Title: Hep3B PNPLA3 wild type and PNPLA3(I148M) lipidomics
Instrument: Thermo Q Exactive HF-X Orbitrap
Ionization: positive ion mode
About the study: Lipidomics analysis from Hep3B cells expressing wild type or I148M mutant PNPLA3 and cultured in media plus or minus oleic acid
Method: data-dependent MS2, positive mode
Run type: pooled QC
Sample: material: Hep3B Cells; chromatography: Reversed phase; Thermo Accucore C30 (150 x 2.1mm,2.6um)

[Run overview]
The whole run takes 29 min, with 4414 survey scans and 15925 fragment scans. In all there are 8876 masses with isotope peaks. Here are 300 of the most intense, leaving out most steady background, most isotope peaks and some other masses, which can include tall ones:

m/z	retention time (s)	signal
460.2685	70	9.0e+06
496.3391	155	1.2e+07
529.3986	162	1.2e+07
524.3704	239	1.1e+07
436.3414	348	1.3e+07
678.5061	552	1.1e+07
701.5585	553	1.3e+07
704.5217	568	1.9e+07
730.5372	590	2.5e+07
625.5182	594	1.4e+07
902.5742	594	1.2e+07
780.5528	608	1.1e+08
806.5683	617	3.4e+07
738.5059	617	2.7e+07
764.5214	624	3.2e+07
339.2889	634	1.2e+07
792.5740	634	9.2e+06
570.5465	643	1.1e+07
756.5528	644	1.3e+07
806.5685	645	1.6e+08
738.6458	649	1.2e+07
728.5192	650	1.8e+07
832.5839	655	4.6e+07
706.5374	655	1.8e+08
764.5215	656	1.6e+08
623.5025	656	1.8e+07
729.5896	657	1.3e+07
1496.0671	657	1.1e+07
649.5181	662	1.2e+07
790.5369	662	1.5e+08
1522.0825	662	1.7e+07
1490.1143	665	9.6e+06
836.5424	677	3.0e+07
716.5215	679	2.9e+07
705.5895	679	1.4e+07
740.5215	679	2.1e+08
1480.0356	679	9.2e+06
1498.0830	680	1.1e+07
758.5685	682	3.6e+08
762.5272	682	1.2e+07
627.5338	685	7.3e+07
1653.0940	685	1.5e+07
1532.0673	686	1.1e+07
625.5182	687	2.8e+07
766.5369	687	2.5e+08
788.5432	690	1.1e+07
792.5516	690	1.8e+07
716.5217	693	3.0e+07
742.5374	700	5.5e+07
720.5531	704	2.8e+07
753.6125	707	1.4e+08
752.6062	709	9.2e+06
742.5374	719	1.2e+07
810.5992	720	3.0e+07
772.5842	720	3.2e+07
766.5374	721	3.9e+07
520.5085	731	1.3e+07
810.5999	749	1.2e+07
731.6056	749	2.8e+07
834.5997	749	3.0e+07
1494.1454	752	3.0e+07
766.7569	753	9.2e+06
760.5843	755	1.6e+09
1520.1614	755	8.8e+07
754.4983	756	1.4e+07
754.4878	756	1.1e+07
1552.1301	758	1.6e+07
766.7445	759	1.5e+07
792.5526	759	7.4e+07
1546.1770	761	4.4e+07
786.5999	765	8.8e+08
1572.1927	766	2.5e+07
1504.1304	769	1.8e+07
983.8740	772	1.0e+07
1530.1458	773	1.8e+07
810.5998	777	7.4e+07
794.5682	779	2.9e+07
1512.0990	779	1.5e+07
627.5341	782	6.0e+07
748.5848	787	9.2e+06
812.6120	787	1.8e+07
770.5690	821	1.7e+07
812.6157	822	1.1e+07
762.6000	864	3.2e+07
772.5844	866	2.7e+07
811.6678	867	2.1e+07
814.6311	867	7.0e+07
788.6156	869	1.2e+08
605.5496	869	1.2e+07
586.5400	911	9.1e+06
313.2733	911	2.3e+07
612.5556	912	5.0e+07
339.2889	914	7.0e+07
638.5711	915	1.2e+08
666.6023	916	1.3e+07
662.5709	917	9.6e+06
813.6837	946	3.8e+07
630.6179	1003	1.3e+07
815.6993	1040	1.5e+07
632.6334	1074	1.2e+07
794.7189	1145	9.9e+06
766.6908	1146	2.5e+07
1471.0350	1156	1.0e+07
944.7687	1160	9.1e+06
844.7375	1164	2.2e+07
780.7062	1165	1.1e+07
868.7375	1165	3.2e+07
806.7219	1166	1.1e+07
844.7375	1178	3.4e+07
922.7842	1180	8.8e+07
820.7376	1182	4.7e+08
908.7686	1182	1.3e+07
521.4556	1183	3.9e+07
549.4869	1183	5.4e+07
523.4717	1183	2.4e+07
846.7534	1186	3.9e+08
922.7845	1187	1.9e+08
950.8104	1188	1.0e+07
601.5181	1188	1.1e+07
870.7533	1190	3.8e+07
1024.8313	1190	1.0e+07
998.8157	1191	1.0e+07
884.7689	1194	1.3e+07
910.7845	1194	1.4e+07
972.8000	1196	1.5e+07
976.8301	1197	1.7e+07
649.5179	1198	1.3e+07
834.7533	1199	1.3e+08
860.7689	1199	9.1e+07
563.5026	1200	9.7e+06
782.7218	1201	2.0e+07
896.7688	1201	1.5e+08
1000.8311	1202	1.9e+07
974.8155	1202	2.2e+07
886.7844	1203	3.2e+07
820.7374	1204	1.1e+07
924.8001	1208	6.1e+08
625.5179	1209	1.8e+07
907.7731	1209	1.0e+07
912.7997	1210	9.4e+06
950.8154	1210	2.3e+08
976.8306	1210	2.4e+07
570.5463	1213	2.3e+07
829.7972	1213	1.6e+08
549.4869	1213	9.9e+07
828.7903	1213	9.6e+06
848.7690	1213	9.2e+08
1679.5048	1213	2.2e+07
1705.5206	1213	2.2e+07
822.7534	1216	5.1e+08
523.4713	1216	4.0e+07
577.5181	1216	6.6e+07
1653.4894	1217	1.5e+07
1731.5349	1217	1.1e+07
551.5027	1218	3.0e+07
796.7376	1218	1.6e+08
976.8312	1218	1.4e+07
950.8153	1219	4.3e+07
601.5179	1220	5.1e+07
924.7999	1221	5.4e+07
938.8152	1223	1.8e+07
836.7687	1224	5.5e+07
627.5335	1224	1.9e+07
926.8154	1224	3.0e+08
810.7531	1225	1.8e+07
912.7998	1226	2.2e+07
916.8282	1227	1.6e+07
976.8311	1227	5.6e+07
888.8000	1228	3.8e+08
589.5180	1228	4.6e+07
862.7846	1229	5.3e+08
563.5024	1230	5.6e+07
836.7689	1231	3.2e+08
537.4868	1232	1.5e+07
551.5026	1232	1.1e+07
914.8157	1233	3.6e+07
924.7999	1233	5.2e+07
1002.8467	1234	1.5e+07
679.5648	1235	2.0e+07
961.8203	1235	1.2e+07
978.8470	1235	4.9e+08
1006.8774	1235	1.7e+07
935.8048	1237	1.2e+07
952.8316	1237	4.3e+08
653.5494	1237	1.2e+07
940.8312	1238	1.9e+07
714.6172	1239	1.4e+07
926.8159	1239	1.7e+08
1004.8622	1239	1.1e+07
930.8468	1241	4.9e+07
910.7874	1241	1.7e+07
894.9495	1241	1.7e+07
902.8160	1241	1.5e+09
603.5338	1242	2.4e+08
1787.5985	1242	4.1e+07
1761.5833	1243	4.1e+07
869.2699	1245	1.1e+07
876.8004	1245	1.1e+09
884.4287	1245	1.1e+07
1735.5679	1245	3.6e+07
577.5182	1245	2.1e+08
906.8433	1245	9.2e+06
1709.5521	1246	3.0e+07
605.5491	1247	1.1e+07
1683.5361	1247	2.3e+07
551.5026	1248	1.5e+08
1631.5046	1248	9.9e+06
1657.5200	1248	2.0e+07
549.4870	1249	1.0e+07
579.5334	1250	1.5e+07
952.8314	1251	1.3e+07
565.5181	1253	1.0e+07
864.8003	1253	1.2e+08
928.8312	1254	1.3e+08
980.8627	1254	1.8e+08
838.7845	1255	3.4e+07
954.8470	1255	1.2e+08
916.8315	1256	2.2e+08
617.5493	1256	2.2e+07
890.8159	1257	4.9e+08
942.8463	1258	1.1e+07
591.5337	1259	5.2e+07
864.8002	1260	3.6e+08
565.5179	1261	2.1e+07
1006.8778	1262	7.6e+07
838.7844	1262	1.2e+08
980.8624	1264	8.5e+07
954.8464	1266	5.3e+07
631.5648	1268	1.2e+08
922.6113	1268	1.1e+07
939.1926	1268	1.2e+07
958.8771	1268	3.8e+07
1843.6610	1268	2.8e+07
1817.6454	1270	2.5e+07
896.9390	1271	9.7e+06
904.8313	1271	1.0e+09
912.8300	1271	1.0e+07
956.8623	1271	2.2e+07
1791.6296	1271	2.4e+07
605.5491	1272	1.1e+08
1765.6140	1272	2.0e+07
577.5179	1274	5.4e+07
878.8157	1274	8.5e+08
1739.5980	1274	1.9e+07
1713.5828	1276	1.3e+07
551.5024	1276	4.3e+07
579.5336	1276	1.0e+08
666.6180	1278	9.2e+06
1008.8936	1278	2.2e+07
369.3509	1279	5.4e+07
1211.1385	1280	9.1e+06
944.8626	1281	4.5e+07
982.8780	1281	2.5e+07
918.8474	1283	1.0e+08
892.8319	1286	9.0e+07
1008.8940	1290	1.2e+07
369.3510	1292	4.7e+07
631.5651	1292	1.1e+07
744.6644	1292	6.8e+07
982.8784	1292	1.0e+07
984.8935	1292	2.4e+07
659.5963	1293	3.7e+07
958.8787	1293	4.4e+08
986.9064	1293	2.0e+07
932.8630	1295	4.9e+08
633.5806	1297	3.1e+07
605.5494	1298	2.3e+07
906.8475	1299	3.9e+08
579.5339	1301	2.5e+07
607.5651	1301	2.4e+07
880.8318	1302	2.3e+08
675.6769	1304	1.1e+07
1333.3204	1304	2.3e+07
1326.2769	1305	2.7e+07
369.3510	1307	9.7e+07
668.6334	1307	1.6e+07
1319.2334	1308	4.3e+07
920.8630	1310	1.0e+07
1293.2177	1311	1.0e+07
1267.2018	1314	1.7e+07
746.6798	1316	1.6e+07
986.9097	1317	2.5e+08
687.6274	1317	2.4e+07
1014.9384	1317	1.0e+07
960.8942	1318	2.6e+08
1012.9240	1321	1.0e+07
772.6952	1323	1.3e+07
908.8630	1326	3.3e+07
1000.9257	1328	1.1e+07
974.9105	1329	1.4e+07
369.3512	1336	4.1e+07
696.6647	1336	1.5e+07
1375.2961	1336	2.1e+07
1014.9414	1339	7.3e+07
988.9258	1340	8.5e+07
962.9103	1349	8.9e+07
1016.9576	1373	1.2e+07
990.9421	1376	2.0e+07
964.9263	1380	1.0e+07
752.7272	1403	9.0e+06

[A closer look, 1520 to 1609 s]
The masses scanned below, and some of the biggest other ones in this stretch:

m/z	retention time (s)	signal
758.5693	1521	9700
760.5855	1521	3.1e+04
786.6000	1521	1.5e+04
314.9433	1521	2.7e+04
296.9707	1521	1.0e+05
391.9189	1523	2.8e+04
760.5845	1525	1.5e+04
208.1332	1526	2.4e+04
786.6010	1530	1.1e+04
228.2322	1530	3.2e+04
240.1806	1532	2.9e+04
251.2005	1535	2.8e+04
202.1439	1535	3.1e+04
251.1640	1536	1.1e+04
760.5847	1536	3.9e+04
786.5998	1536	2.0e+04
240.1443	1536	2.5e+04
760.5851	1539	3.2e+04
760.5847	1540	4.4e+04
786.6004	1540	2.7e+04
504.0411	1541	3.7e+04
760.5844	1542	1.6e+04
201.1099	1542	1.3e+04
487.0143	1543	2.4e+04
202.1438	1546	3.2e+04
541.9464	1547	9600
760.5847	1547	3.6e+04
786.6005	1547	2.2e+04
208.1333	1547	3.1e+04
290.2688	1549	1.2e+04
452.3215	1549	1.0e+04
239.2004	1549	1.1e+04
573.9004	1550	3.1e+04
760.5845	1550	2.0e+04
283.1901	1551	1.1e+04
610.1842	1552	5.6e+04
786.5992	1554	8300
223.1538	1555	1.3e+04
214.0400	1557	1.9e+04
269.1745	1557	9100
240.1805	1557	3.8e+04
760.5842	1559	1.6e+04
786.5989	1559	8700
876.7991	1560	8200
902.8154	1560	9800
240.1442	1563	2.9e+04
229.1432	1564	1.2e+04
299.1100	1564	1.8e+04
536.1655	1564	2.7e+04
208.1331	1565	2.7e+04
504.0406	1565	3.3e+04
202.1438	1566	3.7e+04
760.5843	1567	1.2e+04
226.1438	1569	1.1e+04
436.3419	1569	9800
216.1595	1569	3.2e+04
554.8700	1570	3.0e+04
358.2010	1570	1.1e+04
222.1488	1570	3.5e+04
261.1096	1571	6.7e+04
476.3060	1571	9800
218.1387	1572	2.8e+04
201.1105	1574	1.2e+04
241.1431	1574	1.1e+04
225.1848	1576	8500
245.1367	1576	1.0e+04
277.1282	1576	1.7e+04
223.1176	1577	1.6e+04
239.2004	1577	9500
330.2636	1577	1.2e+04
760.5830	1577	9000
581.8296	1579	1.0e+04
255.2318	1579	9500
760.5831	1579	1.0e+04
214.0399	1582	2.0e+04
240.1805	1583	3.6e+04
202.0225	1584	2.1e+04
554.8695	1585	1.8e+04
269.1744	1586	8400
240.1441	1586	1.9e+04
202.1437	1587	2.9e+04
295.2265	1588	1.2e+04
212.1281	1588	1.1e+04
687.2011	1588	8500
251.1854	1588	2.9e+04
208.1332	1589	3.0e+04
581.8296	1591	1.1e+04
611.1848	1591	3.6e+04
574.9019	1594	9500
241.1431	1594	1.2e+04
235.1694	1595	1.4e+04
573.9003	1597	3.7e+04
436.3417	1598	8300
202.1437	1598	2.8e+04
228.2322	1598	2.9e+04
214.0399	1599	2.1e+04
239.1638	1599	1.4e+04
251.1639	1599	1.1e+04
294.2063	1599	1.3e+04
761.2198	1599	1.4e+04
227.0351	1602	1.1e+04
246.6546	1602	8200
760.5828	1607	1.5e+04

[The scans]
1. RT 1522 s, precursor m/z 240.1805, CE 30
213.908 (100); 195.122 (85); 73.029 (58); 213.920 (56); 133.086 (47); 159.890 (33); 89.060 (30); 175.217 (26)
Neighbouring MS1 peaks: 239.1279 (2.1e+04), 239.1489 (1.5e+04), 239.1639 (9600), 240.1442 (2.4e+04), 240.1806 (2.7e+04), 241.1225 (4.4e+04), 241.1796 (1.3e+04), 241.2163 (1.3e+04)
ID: Tentative composition C10H26NO5+. This spectrum alone may not be enough to confirm it. Some main peaks are unassigned, so the spectrum may be mixed. The spectrum may be mixed.

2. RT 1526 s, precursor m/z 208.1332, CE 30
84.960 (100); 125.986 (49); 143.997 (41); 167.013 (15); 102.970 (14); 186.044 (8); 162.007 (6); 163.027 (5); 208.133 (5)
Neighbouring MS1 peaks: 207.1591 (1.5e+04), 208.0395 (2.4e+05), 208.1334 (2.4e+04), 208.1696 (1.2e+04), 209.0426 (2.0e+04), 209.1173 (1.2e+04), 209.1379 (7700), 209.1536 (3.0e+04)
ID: Tentative composition C12H18NO2+. This spectrum alone may not be enough to confirm it. Some main peaks are unassigned, so the spectrum may be mixed. The spectrum may be mixed.

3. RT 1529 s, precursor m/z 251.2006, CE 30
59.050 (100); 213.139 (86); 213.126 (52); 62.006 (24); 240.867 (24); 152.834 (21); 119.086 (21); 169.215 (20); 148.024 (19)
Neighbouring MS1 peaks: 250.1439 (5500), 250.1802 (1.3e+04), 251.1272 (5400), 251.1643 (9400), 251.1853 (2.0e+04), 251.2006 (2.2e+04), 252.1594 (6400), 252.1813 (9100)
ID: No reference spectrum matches. No formula scored well. The spectrum may be mixed.

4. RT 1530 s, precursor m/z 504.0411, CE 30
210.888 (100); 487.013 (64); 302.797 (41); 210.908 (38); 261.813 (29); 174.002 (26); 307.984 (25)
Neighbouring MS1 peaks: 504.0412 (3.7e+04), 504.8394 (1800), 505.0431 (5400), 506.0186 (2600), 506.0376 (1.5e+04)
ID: Likely inorganic or metal-containing ion.

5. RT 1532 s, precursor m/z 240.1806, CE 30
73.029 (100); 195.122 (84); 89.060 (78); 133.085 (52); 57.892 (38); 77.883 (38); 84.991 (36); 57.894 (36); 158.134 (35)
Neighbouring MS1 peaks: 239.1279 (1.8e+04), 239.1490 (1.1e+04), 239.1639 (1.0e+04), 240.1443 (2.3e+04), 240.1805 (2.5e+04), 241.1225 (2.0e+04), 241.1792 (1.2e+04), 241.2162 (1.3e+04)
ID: Tentative composition C10H26NO5+. This spectrum alone may not be enough to confirm it. The spectrum may be mixed.
Ranked candidates for C10H22O5 [M+NH4]+: 0.32 3,6,9,12-Tetraoxatetradecan-1-ol, CCOCCOCCOCCOCCO | 0.68 other
Peak formulas, by exact mass: m/z 73.029 C3H5O2+ | m/z 89.060 C4H9O2+ | m/z 195.122 C8H19O5+ (C2H7N lost)

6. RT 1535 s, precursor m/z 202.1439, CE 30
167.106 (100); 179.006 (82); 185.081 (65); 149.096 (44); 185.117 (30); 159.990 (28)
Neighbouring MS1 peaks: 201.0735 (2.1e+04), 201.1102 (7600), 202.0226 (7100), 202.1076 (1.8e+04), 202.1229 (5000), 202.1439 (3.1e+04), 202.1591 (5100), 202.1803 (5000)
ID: Likely formula C10H16O3 ([M+NH4]+, ion C10H20NO3+). The spectrum may be mixed.

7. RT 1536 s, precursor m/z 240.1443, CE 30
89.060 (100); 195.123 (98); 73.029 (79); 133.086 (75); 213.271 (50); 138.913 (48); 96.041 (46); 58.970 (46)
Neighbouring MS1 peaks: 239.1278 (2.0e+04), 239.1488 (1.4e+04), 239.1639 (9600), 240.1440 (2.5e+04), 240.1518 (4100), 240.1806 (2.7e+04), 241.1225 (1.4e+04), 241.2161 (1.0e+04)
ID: Tentatively 2-[2-[2-(2-hydroxyethoxy)ethoxy]ethoxy]ethyl formate, O=COCCOCCOCCOCCO or a related isomer (C9H18O6, [M+NH4]+). The spectrum may be mixed.
Ranked candidates for C9H18O6 [M+NH4]+: 0.41 2-[2-[2-(2-hydroxyethoxy)ethoxy]ethoxy]ethyl formate, O=COCCOCCOCCOCCO | 0.59 other
Peak formulas, by exact mass: m/z 73.029 C3H5O2+ | m/z 89.060 C4H9O2+ | m/z 133.086 C6H13O3+ | m/z 195.123 C8H19O5+ (CH3NO lost)

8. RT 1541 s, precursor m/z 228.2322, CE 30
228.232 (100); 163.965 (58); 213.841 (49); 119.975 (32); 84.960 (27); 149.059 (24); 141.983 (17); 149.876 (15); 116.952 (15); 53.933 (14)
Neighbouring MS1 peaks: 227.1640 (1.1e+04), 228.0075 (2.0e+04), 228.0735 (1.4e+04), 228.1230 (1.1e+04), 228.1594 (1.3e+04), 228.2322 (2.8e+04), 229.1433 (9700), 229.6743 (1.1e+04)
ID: Tentative composition C14H30NO+. This spectrum alone may not be enough to confirm it. Some main peaks are unassigned, so the spectrum may be mixed. The spectrum may be mixed.

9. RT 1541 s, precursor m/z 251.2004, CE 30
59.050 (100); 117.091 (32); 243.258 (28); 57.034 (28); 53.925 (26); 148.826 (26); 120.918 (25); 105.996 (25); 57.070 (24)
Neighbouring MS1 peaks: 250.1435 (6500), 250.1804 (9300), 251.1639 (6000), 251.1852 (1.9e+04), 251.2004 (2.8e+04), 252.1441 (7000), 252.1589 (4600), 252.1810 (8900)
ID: Tentative composition C16H27O2+. This spectrum alone may not be enough to confirm it. The spectrum may be mixed.
Peak formulas, by exact mass: m/z 57.034 C3H5O+ | m/z 57.070 C4H9+ | m/z 59.050 C3H7O+ | m/z 117.091 C6H13O2+

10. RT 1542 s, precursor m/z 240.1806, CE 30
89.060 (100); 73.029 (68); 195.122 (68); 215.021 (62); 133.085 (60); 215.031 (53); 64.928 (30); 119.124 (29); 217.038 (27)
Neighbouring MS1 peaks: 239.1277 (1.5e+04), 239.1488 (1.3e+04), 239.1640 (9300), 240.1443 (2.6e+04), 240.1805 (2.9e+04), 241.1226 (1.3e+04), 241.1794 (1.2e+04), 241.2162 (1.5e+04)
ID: Tentative composition C10H26NO5+. This spectrum alone may not be enough to confirm it. The spectrum may be mixed.

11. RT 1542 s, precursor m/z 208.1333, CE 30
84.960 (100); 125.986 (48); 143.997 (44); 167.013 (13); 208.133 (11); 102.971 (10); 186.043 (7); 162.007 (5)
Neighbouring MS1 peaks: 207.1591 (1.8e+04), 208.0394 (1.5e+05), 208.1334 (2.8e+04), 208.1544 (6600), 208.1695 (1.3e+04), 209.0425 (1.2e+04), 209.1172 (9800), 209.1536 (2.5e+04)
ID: Tentative composition C12H18NO2+. This spectrum alone may not be enough to confirm it. Some main peaks are unassigned, so the spectrum may be mixed. The spectrum may be mixed.

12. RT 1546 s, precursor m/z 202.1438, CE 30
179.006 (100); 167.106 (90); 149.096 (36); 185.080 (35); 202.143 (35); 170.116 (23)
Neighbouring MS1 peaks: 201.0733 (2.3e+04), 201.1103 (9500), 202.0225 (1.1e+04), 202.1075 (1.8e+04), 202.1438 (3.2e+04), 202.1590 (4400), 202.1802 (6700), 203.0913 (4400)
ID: Likely formula C10H16O3 ([M+NH4]+, ion C10H20NO3+). The spectrum may be mixed.

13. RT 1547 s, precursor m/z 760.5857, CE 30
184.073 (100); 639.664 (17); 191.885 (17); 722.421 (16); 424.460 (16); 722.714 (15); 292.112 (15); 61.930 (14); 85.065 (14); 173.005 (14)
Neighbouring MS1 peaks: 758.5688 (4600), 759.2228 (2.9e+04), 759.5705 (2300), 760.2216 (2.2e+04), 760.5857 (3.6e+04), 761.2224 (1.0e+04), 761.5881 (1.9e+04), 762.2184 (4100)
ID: Level 3: PC 34:1 | C42H82NO8P | [M+H]+. Only the total of carbons and double bonds is known.
Peak formulas, by exact mass: m/z 85.065 C5H9O+ | m/z 184.073 C5H15NO4P+

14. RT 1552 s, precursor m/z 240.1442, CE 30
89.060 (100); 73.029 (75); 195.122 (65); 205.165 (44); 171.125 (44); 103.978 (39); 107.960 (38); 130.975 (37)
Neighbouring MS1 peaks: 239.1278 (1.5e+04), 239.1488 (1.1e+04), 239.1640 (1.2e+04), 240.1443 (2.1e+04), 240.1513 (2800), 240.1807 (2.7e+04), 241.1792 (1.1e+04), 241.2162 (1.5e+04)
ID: [M+NH4]+ of C9H18O6; best candidate, uncertain: 2-[2-[2-(2-hydroxyethoxy)ethoxy]ethoxy]ethyl formate, O=COCCOCCOCCOCCO. Likely class: Carboxylic acids and derivatives. A better scan would help confirm this. The spectrum may be mixed.
Ranked candidates for C9H18O6 [M+NH4]+: 0.67 2-[2-[2-(2-hydroxyethoxy)ethoxy]ethoxy]ethyl formate, O=COCCOCCOCCOCCO | 0.33 other
Peak formulas, by exact mass: m/z 73.029 C3H5O2+ | m/z 89.060 C4H9O2+ | m/z 195.122 C8H19O5+ (CH3NO lost)

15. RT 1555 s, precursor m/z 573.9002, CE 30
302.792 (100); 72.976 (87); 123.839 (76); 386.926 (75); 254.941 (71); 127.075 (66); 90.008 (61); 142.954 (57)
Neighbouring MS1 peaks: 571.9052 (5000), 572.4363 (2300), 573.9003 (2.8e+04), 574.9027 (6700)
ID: Likely inorganic or metal-containing ion.

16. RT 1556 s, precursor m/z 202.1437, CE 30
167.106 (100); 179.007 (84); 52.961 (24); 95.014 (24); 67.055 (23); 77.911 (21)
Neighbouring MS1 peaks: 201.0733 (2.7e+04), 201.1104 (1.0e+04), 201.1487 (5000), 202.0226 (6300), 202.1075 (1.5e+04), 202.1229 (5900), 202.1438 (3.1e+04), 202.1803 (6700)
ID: Likely formula C10H16O3 ([M+NH4]+, ion C10H20NO3+). A better scan would help confirm this. The spectrum may be mixed.
Peak formulas, by exact mass: m/z 67.055 C5H7+ | m/z 95.014 C5H3O2+ | m/z 167.106 C10H15O2+ (H2O + NH3 lost)

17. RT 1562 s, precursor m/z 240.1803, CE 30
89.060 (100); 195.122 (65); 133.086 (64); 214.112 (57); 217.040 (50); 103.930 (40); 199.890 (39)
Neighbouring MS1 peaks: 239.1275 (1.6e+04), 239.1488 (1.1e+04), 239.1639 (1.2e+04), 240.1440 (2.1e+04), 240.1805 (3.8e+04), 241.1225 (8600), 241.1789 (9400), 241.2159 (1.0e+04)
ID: Ion formula C10H26NO5+; adduct and structure open. A better scan would help confirm this. Some main peaks are unassigned, so the spectrum may be mixed. The spectrum may be mixed.

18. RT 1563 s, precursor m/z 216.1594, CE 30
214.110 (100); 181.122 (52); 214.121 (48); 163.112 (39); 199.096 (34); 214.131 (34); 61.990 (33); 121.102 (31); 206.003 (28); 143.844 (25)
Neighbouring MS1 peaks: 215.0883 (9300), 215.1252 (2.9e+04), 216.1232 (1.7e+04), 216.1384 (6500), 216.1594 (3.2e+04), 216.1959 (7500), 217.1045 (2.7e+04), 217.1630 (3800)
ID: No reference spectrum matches. No formula scored well. The spectrum may be mixed.

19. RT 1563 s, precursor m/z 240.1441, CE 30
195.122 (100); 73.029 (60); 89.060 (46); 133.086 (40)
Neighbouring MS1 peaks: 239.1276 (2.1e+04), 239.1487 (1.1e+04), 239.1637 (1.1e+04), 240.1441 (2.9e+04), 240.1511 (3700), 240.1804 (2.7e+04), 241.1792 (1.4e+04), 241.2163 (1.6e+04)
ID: Tentatively 2-[2-[2-(2-hydroxyethoxy)ethoxy]ethoxy]ethyl formate, O=COCCOCCOCCOCCO or a related isomer (C9H18O6, [M+NH4]+). Likely class: Carboxylic acids and derivatives. The spectrum may be mixed.
Ranked candidates for C9H18O6 [M+NH4]+: 0.43 2-[2-[2-(2-hydroxyethoxy)ethoxy]ethoxy]ethyl formate, O=COCCOCCOCCOCCO | 0.57 other
Peak formulas, by exact mass: m/z 73.029 C3H5O2+ | m/z 89.060 C4H9O2+ | m/z 133.086 C6H13O3+ | m/z 195.122 C8H19O5+ (CH3NO lost)

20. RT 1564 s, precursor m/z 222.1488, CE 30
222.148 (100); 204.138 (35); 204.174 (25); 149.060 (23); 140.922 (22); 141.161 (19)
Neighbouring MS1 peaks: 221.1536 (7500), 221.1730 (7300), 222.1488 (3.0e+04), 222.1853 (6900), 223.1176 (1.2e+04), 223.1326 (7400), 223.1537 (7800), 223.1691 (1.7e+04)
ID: Tentative composition C13H20NO2+. The spectrum may be mixed.

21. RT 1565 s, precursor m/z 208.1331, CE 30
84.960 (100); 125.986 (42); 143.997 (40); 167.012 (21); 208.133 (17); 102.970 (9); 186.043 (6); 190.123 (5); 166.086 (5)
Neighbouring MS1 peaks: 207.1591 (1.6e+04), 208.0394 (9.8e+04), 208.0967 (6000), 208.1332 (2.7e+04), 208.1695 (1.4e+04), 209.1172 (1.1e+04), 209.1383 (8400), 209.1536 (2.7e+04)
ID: Tentative composition C12H18NO2+. This spectrum alone may not be enough to confirm it. Some main peaks are unassigned, so the spectrum may be mixed. The spectrum may be mixed.

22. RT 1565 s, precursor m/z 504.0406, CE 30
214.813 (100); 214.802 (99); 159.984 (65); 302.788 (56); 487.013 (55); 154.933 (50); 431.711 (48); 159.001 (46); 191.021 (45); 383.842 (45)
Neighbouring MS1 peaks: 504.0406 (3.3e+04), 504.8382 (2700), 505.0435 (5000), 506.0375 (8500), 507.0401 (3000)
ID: Likely inorganic or metal-containing ion.

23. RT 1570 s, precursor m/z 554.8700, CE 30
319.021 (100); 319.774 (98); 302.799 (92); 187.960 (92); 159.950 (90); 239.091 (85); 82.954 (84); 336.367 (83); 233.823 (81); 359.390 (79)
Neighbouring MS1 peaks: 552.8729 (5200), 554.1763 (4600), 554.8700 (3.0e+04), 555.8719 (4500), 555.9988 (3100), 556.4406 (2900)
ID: Likely inorganic or metal-containing ion.

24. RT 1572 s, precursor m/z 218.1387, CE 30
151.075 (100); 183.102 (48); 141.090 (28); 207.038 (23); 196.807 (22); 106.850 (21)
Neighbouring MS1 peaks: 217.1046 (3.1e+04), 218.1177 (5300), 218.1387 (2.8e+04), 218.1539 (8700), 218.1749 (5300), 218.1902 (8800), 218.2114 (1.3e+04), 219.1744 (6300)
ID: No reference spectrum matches. Ranked ion formulas (unconfirmed): C10H20NO4+, score 0.34. Mass differences fit H2O + NH3 to 183.102. The spectrum may be mixed.

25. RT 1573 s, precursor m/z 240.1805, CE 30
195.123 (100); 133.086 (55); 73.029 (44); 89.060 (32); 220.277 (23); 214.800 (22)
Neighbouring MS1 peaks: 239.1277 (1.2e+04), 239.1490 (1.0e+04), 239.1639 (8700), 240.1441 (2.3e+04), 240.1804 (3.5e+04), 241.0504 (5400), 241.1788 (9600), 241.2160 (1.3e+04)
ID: Likely 3,6,9,12-Tetraoxatetradecan-1-ol, CCOCCOCCOCCOCCO (C10H22O5, [M+NH4]+). The spectrum may be mixed.
Ranked candidates for C10H22O5 [M+NH4]+: 0.73 3,6,9,12-Tetraoxatetradecan-1-ol, CCOCCOCCOCCOCCO | 0.27 other
Peak formulas, by exact mass: m/z 73.029 C3H5O2+ | m/z 89.060 C4H9O2+ | m/z 195.123 C8H19O5+ (C2H7N lost)

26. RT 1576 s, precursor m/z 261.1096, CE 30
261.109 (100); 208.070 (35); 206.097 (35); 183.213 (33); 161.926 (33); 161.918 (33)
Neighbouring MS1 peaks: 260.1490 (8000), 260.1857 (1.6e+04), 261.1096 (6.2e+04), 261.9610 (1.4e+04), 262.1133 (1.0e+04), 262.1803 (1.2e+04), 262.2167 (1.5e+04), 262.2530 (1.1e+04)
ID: Ion formula C10H22KO5+; adduct and structure open. This ion alone may not settle the call.

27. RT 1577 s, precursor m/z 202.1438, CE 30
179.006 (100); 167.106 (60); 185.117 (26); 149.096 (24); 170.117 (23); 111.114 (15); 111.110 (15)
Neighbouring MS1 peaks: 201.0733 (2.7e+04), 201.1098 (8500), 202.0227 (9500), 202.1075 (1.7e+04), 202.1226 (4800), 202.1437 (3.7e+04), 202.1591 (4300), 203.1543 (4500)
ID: Ion formula C10H20NO3+; adduct and structure open. The spectrum may be mixed.
Peak formulas, by exact mass: m/z 149.096 C10H13O+ (2 H2O + NH3 lost) | m/z 167.106 C10H15O2+ (H2O + NH3 lost) | m/z 170.117 C9H16NO2+ (CH4O lost) | m/z 185.117 C10H17O3+ (NH3 lost)

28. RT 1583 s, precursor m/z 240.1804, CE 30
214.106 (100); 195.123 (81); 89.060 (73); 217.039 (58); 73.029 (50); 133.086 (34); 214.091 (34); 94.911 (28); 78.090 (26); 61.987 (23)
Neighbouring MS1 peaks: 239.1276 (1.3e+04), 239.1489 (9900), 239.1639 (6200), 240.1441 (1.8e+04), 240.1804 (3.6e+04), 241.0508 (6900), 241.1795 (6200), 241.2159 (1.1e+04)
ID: Ion formula C10H26NO5+; adduct and structure open. A better scan would help confirm this. Some main peaks are unassigned, so the spectrum may be mixed. The spectrum may be mixed.

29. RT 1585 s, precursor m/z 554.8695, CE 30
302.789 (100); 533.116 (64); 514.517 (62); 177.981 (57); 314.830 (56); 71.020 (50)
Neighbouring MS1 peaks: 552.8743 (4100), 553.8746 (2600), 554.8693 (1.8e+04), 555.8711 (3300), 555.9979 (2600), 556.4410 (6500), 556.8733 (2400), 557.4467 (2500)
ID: Likely inorganic or metal-containing ion.

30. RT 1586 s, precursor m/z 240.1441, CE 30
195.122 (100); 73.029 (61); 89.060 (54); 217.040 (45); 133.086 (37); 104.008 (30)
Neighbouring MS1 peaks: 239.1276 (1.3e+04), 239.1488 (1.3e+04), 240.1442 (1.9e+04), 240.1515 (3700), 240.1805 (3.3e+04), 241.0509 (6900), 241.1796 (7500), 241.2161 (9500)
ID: Tentatively 2-[2-[2-(2-hydroxyethoxy)ethoxy]ethoxy]ethyl formate, O=COCCOCCOCCOCCO or a related isomer (C9H18O6, [M+NH4]+). The spectrum may be mixed.
Ranked candidates for C9H18O6 [M+NH4]+: 0.42 2-[2-[2-(2-hydroxyethoxy)ethoxy]ethoxy]ethyl formate, O=COCCOCCOCCOCCO | 0.58 other
Peak formulas, by exact mass: m/z 73.029 C3H5O2+ | m/z 89.060 C4H9O2+ | m/z 133.086 C6H13O3+ | m/z 195.122 C8H19O5+ (CH3NO lost)

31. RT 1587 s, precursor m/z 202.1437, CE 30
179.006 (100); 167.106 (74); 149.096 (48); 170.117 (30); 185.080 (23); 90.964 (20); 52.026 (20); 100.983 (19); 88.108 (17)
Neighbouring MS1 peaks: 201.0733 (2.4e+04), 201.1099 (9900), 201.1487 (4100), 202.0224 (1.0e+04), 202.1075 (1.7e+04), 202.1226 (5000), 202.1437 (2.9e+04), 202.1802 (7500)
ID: Ion formula C10H20NO3+; adduct and structure open. The spectrum may be mixed.

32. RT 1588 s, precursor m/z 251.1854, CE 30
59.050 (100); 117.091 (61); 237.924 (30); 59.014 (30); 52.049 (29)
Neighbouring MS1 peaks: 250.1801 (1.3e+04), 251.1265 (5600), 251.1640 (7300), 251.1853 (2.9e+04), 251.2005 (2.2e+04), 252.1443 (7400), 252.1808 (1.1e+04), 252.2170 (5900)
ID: Tentative composition C12H27O5+. The spectrum may be mixed.
Ranked candidates for C12H26O5 [M+H]+: 0.34 Tetrapropylene glycol, CC(O)COC(C)COC(C)COC(C)CO | 0.03 CC(O)COC(C)COCC(C)OCC(C)O | 0.63 other
Peak formulas, by exact mass: m/z 59.050 C3H7O+ | m/z 117.091 C6H13O2+

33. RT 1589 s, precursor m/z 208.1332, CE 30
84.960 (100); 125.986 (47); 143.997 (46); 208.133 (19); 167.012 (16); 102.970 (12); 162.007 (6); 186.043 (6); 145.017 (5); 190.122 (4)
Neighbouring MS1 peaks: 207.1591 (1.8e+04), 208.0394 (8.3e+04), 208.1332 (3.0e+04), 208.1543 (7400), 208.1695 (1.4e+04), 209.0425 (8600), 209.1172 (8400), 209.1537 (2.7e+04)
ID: Tentative composition C12H18NO2+. This spectrum alone may not be enough to confirm it. Some main peaks are unassigned, so the spectrum may be mixed. The spectrum may be mixed.

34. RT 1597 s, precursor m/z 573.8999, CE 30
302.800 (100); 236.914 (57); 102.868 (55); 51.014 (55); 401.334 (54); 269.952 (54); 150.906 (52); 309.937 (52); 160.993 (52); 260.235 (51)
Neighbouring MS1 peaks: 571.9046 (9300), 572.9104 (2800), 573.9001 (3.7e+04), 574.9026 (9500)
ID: Likely inorganic or metal-containing ion.

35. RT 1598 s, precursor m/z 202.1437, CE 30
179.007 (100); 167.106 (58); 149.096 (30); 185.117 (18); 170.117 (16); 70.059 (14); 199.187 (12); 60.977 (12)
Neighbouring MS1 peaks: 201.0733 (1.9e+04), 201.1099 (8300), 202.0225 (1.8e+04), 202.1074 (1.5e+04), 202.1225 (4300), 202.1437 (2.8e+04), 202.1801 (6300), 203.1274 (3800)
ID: Tentative composition C10H20NO3+. This spectrum alone may not be enough to confirm it. The spectrum may be mixed.

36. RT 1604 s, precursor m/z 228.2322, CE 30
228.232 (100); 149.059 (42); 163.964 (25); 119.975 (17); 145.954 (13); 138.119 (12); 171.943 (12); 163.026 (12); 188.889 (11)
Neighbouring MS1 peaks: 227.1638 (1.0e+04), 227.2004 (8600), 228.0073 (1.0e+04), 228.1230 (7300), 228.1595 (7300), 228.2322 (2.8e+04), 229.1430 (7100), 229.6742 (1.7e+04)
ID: Tentative composition C14H30NO+. This spectrum alone may not be enough to confirm it. Some main peaks are unassigned, so the spectrum may be mixed. The spectrum may be mixed.

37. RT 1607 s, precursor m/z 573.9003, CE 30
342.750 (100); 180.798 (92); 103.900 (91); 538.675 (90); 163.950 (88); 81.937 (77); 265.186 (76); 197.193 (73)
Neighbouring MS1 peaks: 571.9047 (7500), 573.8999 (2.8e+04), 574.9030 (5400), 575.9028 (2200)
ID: Likely inorganic or metal-containing ion.

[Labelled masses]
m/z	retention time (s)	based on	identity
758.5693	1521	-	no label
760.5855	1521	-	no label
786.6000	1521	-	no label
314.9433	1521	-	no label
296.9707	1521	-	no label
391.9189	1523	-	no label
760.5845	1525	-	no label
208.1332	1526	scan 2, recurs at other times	tentatively C12H18NO2+ (the spectrum may be mixed) (perhaps background, or a peak's tail)
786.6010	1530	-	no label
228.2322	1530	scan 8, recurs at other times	tentatively C14H30NO+ (the spectrum may be mixed) (perhaps background, or a peak's tail)
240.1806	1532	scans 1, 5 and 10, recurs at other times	tentatively C10H26NO5+ (the spectrum may be mixed) (perhaps background, or a peak's tail)
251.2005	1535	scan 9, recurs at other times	tentatively C16H27O2+ (the spectrum may be mixed) (perhaps background, or a peak's tail)
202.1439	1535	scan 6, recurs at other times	probably C10H16O3 [M+NH4]+ (the spectrum may be mixed) (perhaps background, or a peak's tail)
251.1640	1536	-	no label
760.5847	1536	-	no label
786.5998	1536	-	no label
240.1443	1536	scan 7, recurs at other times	tentatively 2-[2-[2-(2-hydroxyethoxy)ethoxy]ethoxy]ethyl formate or an isomer, C9H18O6 [M+NH4]+ (the spectrum may be mixed), usually a lab contaminant (perhaps background, or a peak's tail)
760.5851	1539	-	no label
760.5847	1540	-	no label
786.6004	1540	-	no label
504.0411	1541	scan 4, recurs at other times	probably an inorganic or metal-containing ion (perhaps background, or a peak's tail)
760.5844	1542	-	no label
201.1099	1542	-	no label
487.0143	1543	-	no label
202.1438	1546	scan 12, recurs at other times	probably C10H16O3 [M+NH4]+ (the spectrum may be mixed) (perhaps background, or a peak's tail)
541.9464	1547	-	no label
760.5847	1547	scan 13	PC 34:1, C42H82NO8P [M+H]+
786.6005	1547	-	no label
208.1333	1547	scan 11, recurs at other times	tentatively C12H18NO2+ (the spectrum may be mixed) (perhaps background, or a peak's tail)
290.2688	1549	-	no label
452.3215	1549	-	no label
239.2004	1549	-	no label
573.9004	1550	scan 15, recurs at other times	probably an inorganic or metal-containing ion (perhaps background, or a peak's tail)
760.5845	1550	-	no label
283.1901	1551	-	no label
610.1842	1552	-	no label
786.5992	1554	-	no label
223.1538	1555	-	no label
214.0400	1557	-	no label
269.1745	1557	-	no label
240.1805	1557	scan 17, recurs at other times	probably C10H26NO5+ (the spectrum may be mixed) (perhaps background, or a peak's tail)
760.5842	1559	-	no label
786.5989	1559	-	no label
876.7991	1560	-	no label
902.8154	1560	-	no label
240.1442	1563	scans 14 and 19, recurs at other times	tentatively 2-[2-[2-(2-hydroxyethoxy)ethoxy]ethoxy]ethyl formate, C9H18O6 [M+NH4]+ (the spectrum may be mixed), usually a lab contaminant (perhaps background, or a peak's tail)
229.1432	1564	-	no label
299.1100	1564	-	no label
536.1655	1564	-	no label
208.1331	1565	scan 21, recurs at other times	tentatively C12H18NO2+ (the spectrum may be mixed) (perhaps background, or a peak's tail)
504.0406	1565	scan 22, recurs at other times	probably an inorganic or metal-containing ion (perhaps background, or a peak's tail)
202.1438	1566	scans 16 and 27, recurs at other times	probably C10H16O3 [M+NH4]+ (the spectrum may be mixed) (perhaps background, or a peak's tail)
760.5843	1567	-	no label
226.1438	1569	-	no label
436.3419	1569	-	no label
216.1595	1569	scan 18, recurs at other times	no label (perhaps background, or a peak's tail)
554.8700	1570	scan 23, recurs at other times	probably an inorganic or metal-containing ion (perhaps background, or a peak's tail)
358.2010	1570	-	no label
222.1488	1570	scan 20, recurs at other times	tentatively C13H20NO2+ (the spectrum may be mixed) (perhaps background, or a peak's tail)
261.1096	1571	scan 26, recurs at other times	probably C10H22KO5+ (perhaps background, or a peak's tail)
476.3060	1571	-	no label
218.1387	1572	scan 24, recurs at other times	no label (perhaps background, or a peak's tail)
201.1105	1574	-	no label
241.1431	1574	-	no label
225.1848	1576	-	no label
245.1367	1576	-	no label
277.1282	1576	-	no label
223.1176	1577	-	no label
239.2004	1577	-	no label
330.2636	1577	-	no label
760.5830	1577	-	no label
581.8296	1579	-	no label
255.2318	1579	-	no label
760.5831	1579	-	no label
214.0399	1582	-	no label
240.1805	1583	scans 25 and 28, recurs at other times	likely 3,6,9,12-Tetraoxatetradecan-1-ol, C10H22O5 [M+NH4]+ (the spectrum may be mixed), usually a lab contaminant (perhaps background, or a peak's tail)
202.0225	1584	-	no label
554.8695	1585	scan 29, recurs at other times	probably an inorganic or metal-containing ion (perhaps background, or a peak's tail)
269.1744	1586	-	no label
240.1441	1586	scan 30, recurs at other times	tentatively 2-[2-[2-(2-hydroxyethoxy)ethoxy]ethoxy]ethyl formate or an isomer, C9H18O6 [M+NH4]+ (the spectrum may be mixed), usually a lab contaminant (perhaps background, or a peak's tail)
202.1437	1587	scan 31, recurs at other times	probably C10H20NO3+ (the spectrum may be mixed) (perhaps background, or a peak's tail)
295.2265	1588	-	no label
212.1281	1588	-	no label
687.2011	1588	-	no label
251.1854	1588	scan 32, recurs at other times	tentatively C12H27O5+ (the spectrum may be mixed) (perhaps background, or a peak's tail)
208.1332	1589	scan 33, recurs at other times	tentatively C12H18NO2+ (the spectrum may be mixed) (perhaps background, or a peak's tail)
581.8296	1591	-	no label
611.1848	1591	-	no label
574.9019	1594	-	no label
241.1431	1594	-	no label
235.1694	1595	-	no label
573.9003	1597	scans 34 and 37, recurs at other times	probably an inorganic or metal-containing ion (perhaps background, or a peak's tail)
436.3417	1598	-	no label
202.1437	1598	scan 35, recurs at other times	tentatively C10H20NO3+ (the spectrum may be mixed) (perhaps background, or a peak's tail)
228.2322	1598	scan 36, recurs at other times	tentatively C14H30NO+ (the spectrum may be mixed) (perhaps background, or a peak's tail)
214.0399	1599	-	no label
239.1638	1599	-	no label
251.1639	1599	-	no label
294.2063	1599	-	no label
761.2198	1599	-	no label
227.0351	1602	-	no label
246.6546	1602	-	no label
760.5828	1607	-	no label